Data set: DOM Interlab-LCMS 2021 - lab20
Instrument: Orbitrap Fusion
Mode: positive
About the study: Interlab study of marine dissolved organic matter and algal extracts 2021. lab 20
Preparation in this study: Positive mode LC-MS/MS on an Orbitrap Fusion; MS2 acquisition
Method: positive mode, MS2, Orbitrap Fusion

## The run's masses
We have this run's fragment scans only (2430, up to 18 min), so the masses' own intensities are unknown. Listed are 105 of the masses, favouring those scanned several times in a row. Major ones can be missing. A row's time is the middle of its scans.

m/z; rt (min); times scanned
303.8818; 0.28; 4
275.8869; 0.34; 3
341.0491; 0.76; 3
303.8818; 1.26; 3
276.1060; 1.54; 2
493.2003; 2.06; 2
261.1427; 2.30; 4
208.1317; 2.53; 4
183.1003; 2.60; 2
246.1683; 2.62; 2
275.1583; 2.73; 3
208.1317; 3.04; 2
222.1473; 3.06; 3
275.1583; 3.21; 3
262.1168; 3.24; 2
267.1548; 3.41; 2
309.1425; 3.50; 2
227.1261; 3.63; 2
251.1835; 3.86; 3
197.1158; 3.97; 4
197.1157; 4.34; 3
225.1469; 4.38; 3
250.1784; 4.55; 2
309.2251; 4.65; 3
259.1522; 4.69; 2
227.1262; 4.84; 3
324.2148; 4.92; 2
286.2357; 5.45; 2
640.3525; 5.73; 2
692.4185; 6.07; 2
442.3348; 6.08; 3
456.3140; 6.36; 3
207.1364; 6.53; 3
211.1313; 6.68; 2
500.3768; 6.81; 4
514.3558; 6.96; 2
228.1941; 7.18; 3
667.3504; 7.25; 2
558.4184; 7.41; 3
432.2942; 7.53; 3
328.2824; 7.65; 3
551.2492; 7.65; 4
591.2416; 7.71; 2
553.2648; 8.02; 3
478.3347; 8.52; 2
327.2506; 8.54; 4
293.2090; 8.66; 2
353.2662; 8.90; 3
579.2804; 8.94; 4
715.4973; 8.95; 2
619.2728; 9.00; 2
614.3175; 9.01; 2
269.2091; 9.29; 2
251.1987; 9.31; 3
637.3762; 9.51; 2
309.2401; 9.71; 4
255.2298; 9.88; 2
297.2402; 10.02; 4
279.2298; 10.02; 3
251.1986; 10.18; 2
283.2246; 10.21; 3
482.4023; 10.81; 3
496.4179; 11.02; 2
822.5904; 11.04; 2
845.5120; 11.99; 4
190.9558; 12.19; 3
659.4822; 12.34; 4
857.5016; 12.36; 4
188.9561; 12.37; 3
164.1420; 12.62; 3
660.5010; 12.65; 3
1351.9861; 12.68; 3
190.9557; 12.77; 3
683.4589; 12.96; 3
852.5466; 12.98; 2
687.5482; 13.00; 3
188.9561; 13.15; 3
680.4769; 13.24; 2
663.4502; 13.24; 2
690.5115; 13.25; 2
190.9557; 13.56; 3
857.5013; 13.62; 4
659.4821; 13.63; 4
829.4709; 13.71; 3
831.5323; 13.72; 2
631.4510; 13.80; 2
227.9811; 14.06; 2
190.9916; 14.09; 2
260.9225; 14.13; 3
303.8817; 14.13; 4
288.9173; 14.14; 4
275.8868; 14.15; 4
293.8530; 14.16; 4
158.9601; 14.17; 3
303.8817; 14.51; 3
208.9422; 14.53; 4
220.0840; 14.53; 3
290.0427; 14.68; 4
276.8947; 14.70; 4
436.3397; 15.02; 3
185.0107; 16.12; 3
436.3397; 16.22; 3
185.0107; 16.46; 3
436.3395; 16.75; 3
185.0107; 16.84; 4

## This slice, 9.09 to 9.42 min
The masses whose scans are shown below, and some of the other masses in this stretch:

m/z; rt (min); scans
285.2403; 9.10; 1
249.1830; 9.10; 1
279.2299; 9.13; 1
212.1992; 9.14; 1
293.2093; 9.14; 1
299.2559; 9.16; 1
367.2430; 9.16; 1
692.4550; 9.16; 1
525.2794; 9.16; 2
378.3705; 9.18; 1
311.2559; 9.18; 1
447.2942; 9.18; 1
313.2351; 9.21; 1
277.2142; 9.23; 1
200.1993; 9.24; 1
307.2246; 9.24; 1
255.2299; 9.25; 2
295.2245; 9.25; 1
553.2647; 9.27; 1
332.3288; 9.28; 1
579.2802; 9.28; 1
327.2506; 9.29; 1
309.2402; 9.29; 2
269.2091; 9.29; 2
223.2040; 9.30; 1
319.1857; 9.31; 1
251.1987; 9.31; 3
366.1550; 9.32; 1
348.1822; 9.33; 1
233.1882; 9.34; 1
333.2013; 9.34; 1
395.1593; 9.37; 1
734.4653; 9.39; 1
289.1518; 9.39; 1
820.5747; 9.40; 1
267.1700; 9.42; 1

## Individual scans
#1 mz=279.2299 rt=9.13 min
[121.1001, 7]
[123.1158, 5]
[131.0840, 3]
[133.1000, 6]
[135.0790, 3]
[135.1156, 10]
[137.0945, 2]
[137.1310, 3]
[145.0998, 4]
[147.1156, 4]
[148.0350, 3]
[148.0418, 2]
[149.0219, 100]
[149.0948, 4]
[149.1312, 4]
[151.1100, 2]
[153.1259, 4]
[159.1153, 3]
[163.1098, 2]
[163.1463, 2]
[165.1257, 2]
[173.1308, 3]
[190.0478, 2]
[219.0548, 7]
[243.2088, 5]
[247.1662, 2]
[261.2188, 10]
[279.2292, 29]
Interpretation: Likely formula C18H30O2 ([M+H]+, ion C18H31O2+). Some main peaks are unassigned, so the spectrum may be mixed.

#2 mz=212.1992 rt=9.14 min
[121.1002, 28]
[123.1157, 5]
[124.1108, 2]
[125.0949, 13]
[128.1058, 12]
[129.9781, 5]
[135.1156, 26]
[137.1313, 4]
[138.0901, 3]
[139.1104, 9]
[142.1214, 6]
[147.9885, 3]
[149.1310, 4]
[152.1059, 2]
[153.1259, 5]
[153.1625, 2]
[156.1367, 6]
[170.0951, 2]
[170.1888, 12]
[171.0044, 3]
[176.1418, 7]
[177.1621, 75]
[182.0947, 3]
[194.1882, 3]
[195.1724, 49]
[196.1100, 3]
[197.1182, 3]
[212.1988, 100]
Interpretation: Composition C13H26NO+; not identified further.
Annotated peaks: 123.1157 C9H15+ loss of C4H11NO | 125.0949 C8H13O+ loss of C5H13N | 128.1058 C7H14NO+ loss of C6H12 | 135.1156 C10H15+ | 137.1313 C10H17+ loss of C3H9NO | 139.1104 C9H15O+ loss of C4H11N | 142.1214 C8H16NO+ loss of C5H10 | 149.1310 C11H17+ | 153.1259 C10H17O+ loss of C3H9N | 156.1367 C9H18NO+ loss of C4H8 | 170.1888 C11H24N+ loss of C2H2O | 177.1621 C13H21+ loss of H2O + NH3 | 194.1882 C13H24N+ loss of H2O | 195.1724 C13H23O+ loss of NH3 | 212.1988 precursor

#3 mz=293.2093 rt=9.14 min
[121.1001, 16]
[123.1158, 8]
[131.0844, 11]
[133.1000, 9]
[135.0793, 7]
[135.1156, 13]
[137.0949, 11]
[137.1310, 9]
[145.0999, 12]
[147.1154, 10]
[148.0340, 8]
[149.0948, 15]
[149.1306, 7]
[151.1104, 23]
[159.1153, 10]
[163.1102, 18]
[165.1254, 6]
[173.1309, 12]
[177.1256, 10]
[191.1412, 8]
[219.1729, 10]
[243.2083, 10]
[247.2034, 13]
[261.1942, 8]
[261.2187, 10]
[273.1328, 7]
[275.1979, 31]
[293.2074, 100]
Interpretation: Composition C18H29O3+; not identified further.
Annotated peaks: 121.1001 C9H13+ | 123.1158 C9H15+ | 131.0844 C10H11+ | 133.1000 C10H13+ | 135.0793 C9H11O+ | 135.1156 C10H15+ | 137.0949 C9H13O+ | 137.1310 C10H17+ | 145.0999 C11H13+ | 147.1154 C11H15+ | 149.0948 C10H13O+ | 149.1306 C11H17+ | 151.1104 C10H15O+ | 159.1153 C12H15+ | 163.1102 C11H15O+ | 165.1254 C11H17O+ | 173.1309 C13H17+ | 177.1256 C12H17O+ | 191.1412 C13H19O+ | 219.1729 C15H23O+ loss of C3H6O2 | 247.2034 C17H27O+ loss of CH2O2 | 275.1979 C18H27O2+ loss of H2O | 293.2074 precursor

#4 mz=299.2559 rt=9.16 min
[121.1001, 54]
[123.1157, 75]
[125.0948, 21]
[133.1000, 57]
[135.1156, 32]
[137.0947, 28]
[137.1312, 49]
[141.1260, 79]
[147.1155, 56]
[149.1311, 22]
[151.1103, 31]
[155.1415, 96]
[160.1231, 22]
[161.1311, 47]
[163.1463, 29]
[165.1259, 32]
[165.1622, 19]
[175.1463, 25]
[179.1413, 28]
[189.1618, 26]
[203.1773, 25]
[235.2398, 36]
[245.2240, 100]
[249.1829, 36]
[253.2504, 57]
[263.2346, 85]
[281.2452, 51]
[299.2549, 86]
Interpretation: Composition C18H35O3+; not identified further.
Annotated peaks: 121.1001 C9H13+ | 123.1157 C9H15+ | 125.0948 C8H13O+ | 133.1000 C10H13+ | 135.1156 C10H15+ | 137.0947 C9H13O+ | 137.1312 C10H17+ | 141.1260 C9H17O+ | 147.1155 C11H15+ | 149.1311 C11H17+ | 151.1103 C10H15O+ | 155.1415 C10H19O+ | 160.1231 C12H16+• | 161.1311 C12H17+ | 163.1463 C12H19+ | 165.1622 C12H21+ | 203.1773 C15H23+ | 235.2398 C17H31+ loss of CH2O2 + H2O | 245.2240 C18H29+ loss of 3 H2O | 253.2504 C17H33O+ loss of CH2O2 | 263.2346 C18H31O+ loss of 2 H2O | 281.2452 C18H33O2+ loss of H2O | 299.2549 precursor

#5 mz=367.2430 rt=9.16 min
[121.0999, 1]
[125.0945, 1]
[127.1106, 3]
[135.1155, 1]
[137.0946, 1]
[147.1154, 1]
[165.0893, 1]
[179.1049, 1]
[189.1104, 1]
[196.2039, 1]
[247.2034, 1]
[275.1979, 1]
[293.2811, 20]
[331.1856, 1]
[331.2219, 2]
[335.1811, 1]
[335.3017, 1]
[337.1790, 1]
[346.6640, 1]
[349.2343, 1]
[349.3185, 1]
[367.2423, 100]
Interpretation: Composition C19H36NaO5+; not identified further. Another ion of the same compound would help confirm this.

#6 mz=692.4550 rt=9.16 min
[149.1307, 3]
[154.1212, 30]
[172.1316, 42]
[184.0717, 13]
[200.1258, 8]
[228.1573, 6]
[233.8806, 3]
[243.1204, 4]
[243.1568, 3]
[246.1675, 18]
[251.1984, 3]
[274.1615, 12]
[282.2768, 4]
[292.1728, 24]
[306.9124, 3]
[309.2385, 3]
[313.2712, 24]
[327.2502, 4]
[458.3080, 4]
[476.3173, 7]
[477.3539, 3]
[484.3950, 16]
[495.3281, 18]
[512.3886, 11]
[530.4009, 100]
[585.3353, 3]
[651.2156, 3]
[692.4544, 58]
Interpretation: Fragments with one fitting formula: 172.1316 C9H18NO2+, 154.1212 C9H16NO+. No confident formula. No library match.

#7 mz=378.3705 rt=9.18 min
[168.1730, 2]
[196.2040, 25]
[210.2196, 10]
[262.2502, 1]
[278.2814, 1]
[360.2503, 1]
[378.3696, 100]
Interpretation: Best formula C25H47NO as [M+H]+; not identified further.
Annotated peaks: 168.1730 C11H22N+ | 196.2040 C13H26N+ | 210.2196 C14H28N+ | 378.3696 precursor

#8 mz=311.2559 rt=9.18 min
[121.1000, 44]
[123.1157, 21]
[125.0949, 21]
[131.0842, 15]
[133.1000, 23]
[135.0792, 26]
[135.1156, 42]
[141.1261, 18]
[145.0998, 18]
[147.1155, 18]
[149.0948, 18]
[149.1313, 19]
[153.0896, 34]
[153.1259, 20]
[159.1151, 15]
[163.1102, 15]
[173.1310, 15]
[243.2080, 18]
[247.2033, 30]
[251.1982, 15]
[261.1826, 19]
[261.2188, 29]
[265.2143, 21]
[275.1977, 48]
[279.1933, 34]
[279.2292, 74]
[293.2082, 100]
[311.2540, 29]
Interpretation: Composition C19H35O3+; not identified further. Class: Fatty Acyls.
Annotated peaks: 121.1000 C9H13+ | 123.1157 C9H15+ | 125.0949 C8H13O+ | 131.0842 C10H11+ | 133.1000 C10H13+ | 135.0792 C9H11O+ | 135.1156 C10H15+ | 141.1261 C9H17O+ | 145.0998 C11H13+ | 147.1155 C11H15+ | 149.0948 C10H13O+ | 149.1313 C11H17+ | 153.0896 C9H13O2+ | 153.1259 C10H17O+ | 159.1151 C12H15+ | 163.1102 C11H15O+ | 243.2080 C18H27+ | 247.2033 C17H27O+ | 251.1982 C16H27O2+ loss of C3H8O | 261.2188 C18H29O+ | 265.2143 C17H29O2+ loss of C2H6O | 279.2292 C18H31O2+ loss of CH4O | 311.2540 precursor

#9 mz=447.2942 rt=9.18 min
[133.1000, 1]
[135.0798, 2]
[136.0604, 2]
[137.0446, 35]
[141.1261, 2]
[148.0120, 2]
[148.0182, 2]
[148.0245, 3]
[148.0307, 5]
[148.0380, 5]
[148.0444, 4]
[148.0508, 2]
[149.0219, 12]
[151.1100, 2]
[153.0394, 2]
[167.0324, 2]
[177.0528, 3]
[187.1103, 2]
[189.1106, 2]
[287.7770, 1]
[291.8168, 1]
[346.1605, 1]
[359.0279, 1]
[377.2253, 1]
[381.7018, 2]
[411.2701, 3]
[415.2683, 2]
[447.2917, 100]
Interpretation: Fragments with one fitting formula: 151.1100 C10H15O+, 141.1261 C9H17O+, 137.0446 C5H5N4O+, 136.0604 C5H6N5+. No confident formula. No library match.

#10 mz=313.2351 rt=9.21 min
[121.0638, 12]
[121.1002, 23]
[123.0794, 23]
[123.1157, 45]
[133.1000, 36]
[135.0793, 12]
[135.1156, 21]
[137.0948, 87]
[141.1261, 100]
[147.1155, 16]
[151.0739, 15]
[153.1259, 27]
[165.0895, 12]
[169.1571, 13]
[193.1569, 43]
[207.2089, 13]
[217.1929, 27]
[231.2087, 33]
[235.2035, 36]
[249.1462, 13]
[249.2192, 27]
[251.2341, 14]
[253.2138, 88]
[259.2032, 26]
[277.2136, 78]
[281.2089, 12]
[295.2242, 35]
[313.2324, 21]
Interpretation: Composition C18H33O4+; not identified further.
Annotated peaks: 121.0638 C8H9O+ | 121.1002 C9H13+ | 123.0794 C8H11O+ | 123.1157 C9H15+ | 133.1000 C10H13+ | 135.0793 C9H11O+ | 135.1156 C10H15+ | 137.0948 C9H13O+ | 141.1261 C9H17O+ | 147.1155 C11H15+ | 151.0739 C9H11O2+ | 153.1259 C10H17O+ | 165.0895 C10H13O2+ | 169.1571 C11H21O+ | 193.1569 C13H21O+ | 207.2089 C15H27+ | 217.1929 C16H25+ | 231.2087 C17H27+ | 235.2035 C16H27O+ loss of C2H6O3 | 249.2192 C17H29O+ loss of CH2O2 + H2O | 251.2341 C17H31O+ loss of CH2O3 | 253.2138 C16H29O2+ loss of C2H4O2 | 259.2032 C18H27O+ loss of 3 H2O | 277.2136 C18H29O2+ loss of 2 H2O | 281.2089 C17H29O3+ loss of CH4O | 295.2242 C18H31O3+ loss of H2O | 313.2324 precursor

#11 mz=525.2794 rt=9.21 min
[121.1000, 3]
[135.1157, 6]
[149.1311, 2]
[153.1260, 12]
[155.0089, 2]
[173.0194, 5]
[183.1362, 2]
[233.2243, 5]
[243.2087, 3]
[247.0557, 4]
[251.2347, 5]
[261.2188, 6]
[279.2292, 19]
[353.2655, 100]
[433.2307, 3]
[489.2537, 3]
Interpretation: Tentative formulas, best first: C24H46O10P+, score 0.59. The first would be C24H45O10P as [M+H]+. Under C24H46O10P+: fragments: 353.2655 C21H37O4+, 279.2292 C18H31O2+, 261.2188 C18H29O+, 251.2347 C17H31O+, 247.0557 C6H16O8P+, 233.2243 C17H29+, 173.0194 C3H10O6P+, 153.1260 C10H17O+, 135.1157 C10H15+. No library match.

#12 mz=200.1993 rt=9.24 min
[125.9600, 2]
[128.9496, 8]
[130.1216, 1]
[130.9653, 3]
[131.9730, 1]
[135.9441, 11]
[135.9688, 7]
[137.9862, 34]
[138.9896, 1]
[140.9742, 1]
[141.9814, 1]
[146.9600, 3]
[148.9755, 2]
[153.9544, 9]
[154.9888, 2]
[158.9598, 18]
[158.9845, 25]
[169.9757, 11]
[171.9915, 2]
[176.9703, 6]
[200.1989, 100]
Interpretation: Best ion formula, uncertain: C12H26NO+. The call may need more than this one scan.

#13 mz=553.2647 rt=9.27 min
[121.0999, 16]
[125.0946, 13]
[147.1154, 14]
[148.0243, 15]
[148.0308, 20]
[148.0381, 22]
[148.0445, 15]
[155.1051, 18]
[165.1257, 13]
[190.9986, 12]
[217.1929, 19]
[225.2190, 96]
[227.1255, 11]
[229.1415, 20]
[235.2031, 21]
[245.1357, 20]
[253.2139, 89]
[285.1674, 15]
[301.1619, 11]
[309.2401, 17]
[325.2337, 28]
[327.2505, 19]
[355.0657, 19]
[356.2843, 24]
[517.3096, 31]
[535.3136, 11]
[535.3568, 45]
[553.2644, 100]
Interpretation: Fragments with one fitting formula: 165.1257 C11H17O+, 155.1051 C9H15O2+, 147.1154 C11H15+, 125.0946 C8H13O+, 121.0999 C9H13+. No confident formula. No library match.

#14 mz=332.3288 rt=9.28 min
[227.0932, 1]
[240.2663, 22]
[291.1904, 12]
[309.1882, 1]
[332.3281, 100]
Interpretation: Composition C23H42N+; not identified further. Class: Benzene and substituted derivatives.
Annotated peaks: 240.2663 C16H34N+ loss of C7H8 | 332.3281 precursor

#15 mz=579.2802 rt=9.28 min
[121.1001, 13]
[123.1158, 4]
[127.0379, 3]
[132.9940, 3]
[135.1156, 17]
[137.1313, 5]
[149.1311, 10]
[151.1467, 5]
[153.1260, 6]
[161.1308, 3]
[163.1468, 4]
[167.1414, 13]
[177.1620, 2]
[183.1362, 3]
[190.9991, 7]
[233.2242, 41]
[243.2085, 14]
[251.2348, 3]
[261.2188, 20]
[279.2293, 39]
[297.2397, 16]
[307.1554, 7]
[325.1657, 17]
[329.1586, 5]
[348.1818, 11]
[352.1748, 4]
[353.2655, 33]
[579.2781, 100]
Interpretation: Fragments with one fitting formula: 167.1414 C11H19O+, 163.1468 C12H19+, 161.1308 C12H17+, 153.1260 C10H17O+, 151.1467 C11H19+, 149.1311 C11H17+, 137.1313 C10H17+, 135.1156 C10H15+, 127.0379 C6H7O3+, 123.1158 C9H15+, 121.1001 C9H13+. Tentative formulas, best first: C28H43N4O7S+, score 0.32. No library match.

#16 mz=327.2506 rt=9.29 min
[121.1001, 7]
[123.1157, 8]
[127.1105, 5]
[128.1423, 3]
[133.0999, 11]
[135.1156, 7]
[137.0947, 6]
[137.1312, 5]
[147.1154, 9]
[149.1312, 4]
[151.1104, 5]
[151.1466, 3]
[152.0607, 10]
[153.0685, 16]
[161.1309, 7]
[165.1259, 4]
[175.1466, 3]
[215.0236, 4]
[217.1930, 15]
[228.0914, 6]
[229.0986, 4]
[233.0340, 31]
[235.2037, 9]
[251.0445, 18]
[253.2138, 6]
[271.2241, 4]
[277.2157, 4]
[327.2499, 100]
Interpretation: Best ion formula, uncertain: C19H35O4+. Another ion of the same compound would help confirm this.
Annotated peaks: 121.1001 C9H13+ | 123.1157 C9H15+ | 127.1105 C8H15O+ | 133.0999 C10H13+ | 135.1156 C10H15+ | 137.0947 C9H13O+ | 137.1312 C10H17+ | 147.1154 C11H15+ | 149.1312 C11H17+ | 151.1104 C10H15O+ | 151.1466 C11H19+ | 161.1309 C12H17+ | 165.1259 C11H17O+ | 175.1466 C13H19+ | 217.1930 C16H25+ | 235.2037 C16H27O+ loss of C3H8O3 | 253.2138 C16H29O2+ loss of C3H6O2 | 271.2241 C16H31O3+ loss of C3H4O | 327.2499 precursor

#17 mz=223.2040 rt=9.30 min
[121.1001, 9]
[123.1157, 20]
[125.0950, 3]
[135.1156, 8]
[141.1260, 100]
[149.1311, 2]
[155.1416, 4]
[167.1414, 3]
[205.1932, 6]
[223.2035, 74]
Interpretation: Composition C15H27O+; not identified further.
Annotated peaks: 121.1001 C9H13+ | 123.1157 C9H15+ | 135.1156 C10H15+ loss of C5H12O | 141.1260 C9H17O+ loss of C6H10 | 155.1416 C10H19O+ loss of C5H8 | 205.1932 C15H25+ loss of H2O | 223.2035 precursor

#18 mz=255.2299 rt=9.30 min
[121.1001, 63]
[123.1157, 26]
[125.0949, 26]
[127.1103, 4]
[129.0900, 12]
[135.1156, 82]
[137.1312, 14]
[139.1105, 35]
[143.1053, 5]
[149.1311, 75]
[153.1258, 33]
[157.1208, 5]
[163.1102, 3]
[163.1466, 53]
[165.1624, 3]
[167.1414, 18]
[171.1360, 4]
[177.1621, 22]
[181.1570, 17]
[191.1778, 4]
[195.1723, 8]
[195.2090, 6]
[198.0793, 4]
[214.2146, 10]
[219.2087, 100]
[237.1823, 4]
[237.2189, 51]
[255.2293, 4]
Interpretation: Composition C16H31O2+; not identified further.
Annotated peaks: 121.1001 C9H13+ | 123.1157 C9H15+ | 125.0949 C8H13O+ | 129.0900 C7H13O2+ | 135.1156 C10H15+ | 137.1312 C10H17+ | 139.1105 C9H15O+ | 143.1053 C8H15O2+ | 153.1258 C10H17O+ | 157.1208 C9H17O2+ loss of C7H14 | 167.1414 C11H19O+ loss of C5H12O | 177.1621 C13H21+ | 181.1570 C12H21O+ loss of C4H10O | 195.1723 C13H23O+ loss of C3H8O | 195.2090 C14H27+ loss of C2H4O2 | 219.2087 C16H27+ loss of 2 H2O | 237.2189 C16H29O+ loss of H2O | 255.2293 precursor

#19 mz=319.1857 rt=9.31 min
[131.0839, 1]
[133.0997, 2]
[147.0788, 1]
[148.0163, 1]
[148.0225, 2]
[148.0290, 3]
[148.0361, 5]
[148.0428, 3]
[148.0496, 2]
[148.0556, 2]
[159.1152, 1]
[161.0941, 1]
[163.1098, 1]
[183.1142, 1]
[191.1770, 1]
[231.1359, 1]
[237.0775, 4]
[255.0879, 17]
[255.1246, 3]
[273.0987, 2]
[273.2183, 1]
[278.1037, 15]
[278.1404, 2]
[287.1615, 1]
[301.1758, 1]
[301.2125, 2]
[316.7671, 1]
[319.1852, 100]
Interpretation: Composition C17H28NaO4+; not identified further. Another ion of the same compound would help confirm this.

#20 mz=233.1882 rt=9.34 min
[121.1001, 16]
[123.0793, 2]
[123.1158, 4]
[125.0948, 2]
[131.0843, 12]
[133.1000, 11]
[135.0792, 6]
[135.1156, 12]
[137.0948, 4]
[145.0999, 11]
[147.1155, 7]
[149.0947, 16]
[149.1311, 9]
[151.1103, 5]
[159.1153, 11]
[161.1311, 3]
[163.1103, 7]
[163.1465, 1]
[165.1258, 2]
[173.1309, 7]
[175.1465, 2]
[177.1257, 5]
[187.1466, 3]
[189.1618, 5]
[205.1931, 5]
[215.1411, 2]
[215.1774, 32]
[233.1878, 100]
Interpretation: Composition C16H25O+; not identified further.
Annotated peaks: 121.1001 C9H13+ | 123.0793 C8H11O+ | 123.1158 C9H15+ | 125.0948 C8H13O+ | 131.0843 C10H11+ | 133.1000 C10H13+ | 135.0792 C9H11O+ loss of C7H14 | 135.1156 C10H15+ loss of C6H10O | 137.0948 C9H13O+ loss of C7H12 | 145.0999 C11H13+ loss of C5H12O | 147.1155 C11H15+ loss of C5H10O | 149.0947 C10H13O+ loss of C6H12 | 149.1311 C11H17+ loss of C5H8O | 151.1103 C10H15O+ loss of C6H10 | 159.1153 C12H15+ loss of C4H10O | 161.1311 C12H17+ loss of C4H8O | 163.1103 C11H15O+ loss of C5H10 | 163.1465 C12H19+ loss of C4H6O | 165.1258 C11H17O+ loss of C5H8 | 173.1309 C13H17+ loss of C3H8O | 175.1465 C13H19+ loss of C3H6O | 177.1257 C12H17O+ loss of C4H8 | 187.1466 C14H19+ loss of C2H6O | 189.1618 C14H21+ loss of C2H4O | 205.1931 C15H25+ loss of CO | 215.1774 C16H23+ loss of H2O | 233.1878 precursor

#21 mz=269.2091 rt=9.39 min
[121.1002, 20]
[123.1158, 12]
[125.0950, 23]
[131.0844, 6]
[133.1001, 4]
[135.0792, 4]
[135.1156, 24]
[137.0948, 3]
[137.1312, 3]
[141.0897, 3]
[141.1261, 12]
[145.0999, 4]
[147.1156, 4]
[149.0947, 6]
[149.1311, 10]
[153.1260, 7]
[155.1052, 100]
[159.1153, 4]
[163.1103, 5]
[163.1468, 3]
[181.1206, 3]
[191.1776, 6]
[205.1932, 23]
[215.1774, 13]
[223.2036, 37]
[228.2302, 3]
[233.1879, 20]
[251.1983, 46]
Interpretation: Composition C16H29O3+; not identified further.
Annotated peaks: 121.1002 C9H13+ | 123.1158 C9H15+ | 125.0950 C8H13O+ | 131.0844 C10H11+ | 133.1001 C10H13+ | 135.1156 C10H15+ | 141.1261 C9H17O+ | 147.1156 C11H15+ | 149.1311 C11H17+ | 153.1260 C10H17O+ | 155.1052 C9H15O2+ | 191.1776 C14H23+ loss of C2H6O3 | 205.1932 C15H25+ loss of CH2O2 + H2O | 215.1774 C16H23+ loss of 3 H2O | 223.2036 C15H27O+ loss of CH2O2 | 233.1879 C16H25O+ loss of 2 H2O | 251.1983 C16H27O2+ loss of H2O

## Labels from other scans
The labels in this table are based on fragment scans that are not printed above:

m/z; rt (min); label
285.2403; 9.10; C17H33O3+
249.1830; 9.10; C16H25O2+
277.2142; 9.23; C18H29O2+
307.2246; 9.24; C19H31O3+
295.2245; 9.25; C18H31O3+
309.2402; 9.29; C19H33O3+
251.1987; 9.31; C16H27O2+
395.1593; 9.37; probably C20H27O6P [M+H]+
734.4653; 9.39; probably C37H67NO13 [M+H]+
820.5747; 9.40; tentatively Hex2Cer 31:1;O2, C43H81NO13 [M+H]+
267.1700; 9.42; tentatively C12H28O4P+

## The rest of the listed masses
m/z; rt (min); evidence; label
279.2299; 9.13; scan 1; probably C18H30O2 [M+H]+ (the spectrum may be mixed)
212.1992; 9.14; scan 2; C13H26NO+
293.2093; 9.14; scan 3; C18H29O3+
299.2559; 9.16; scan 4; C18H35O3+
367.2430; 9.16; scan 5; probably C19H36NaO5+
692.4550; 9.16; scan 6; unlabelled
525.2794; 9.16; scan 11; unlabelled
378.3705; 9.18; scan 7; probably C25H47NO [M+H]+
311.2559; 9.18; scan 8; C19H35O3+
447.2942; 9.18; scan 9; unlabelled
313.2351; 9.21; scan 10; C18H33O4+
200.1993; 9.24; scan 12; tentatively C12H26NO+
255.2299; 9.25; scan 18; C16H31O2+
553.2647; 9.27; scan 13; unlabelled
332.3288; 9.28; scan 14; C23H42N+
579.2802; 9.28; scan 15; unlabelled
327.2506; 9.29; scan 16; tentatively C19H35O4+
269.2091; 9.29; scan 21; C16H29O3+
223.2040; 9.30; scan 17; C15H27O+
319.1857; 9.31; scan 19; probably C17H28NaO4+
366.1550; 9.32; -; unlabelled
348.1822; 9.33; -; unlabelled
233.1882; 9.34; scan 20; C16H25O+
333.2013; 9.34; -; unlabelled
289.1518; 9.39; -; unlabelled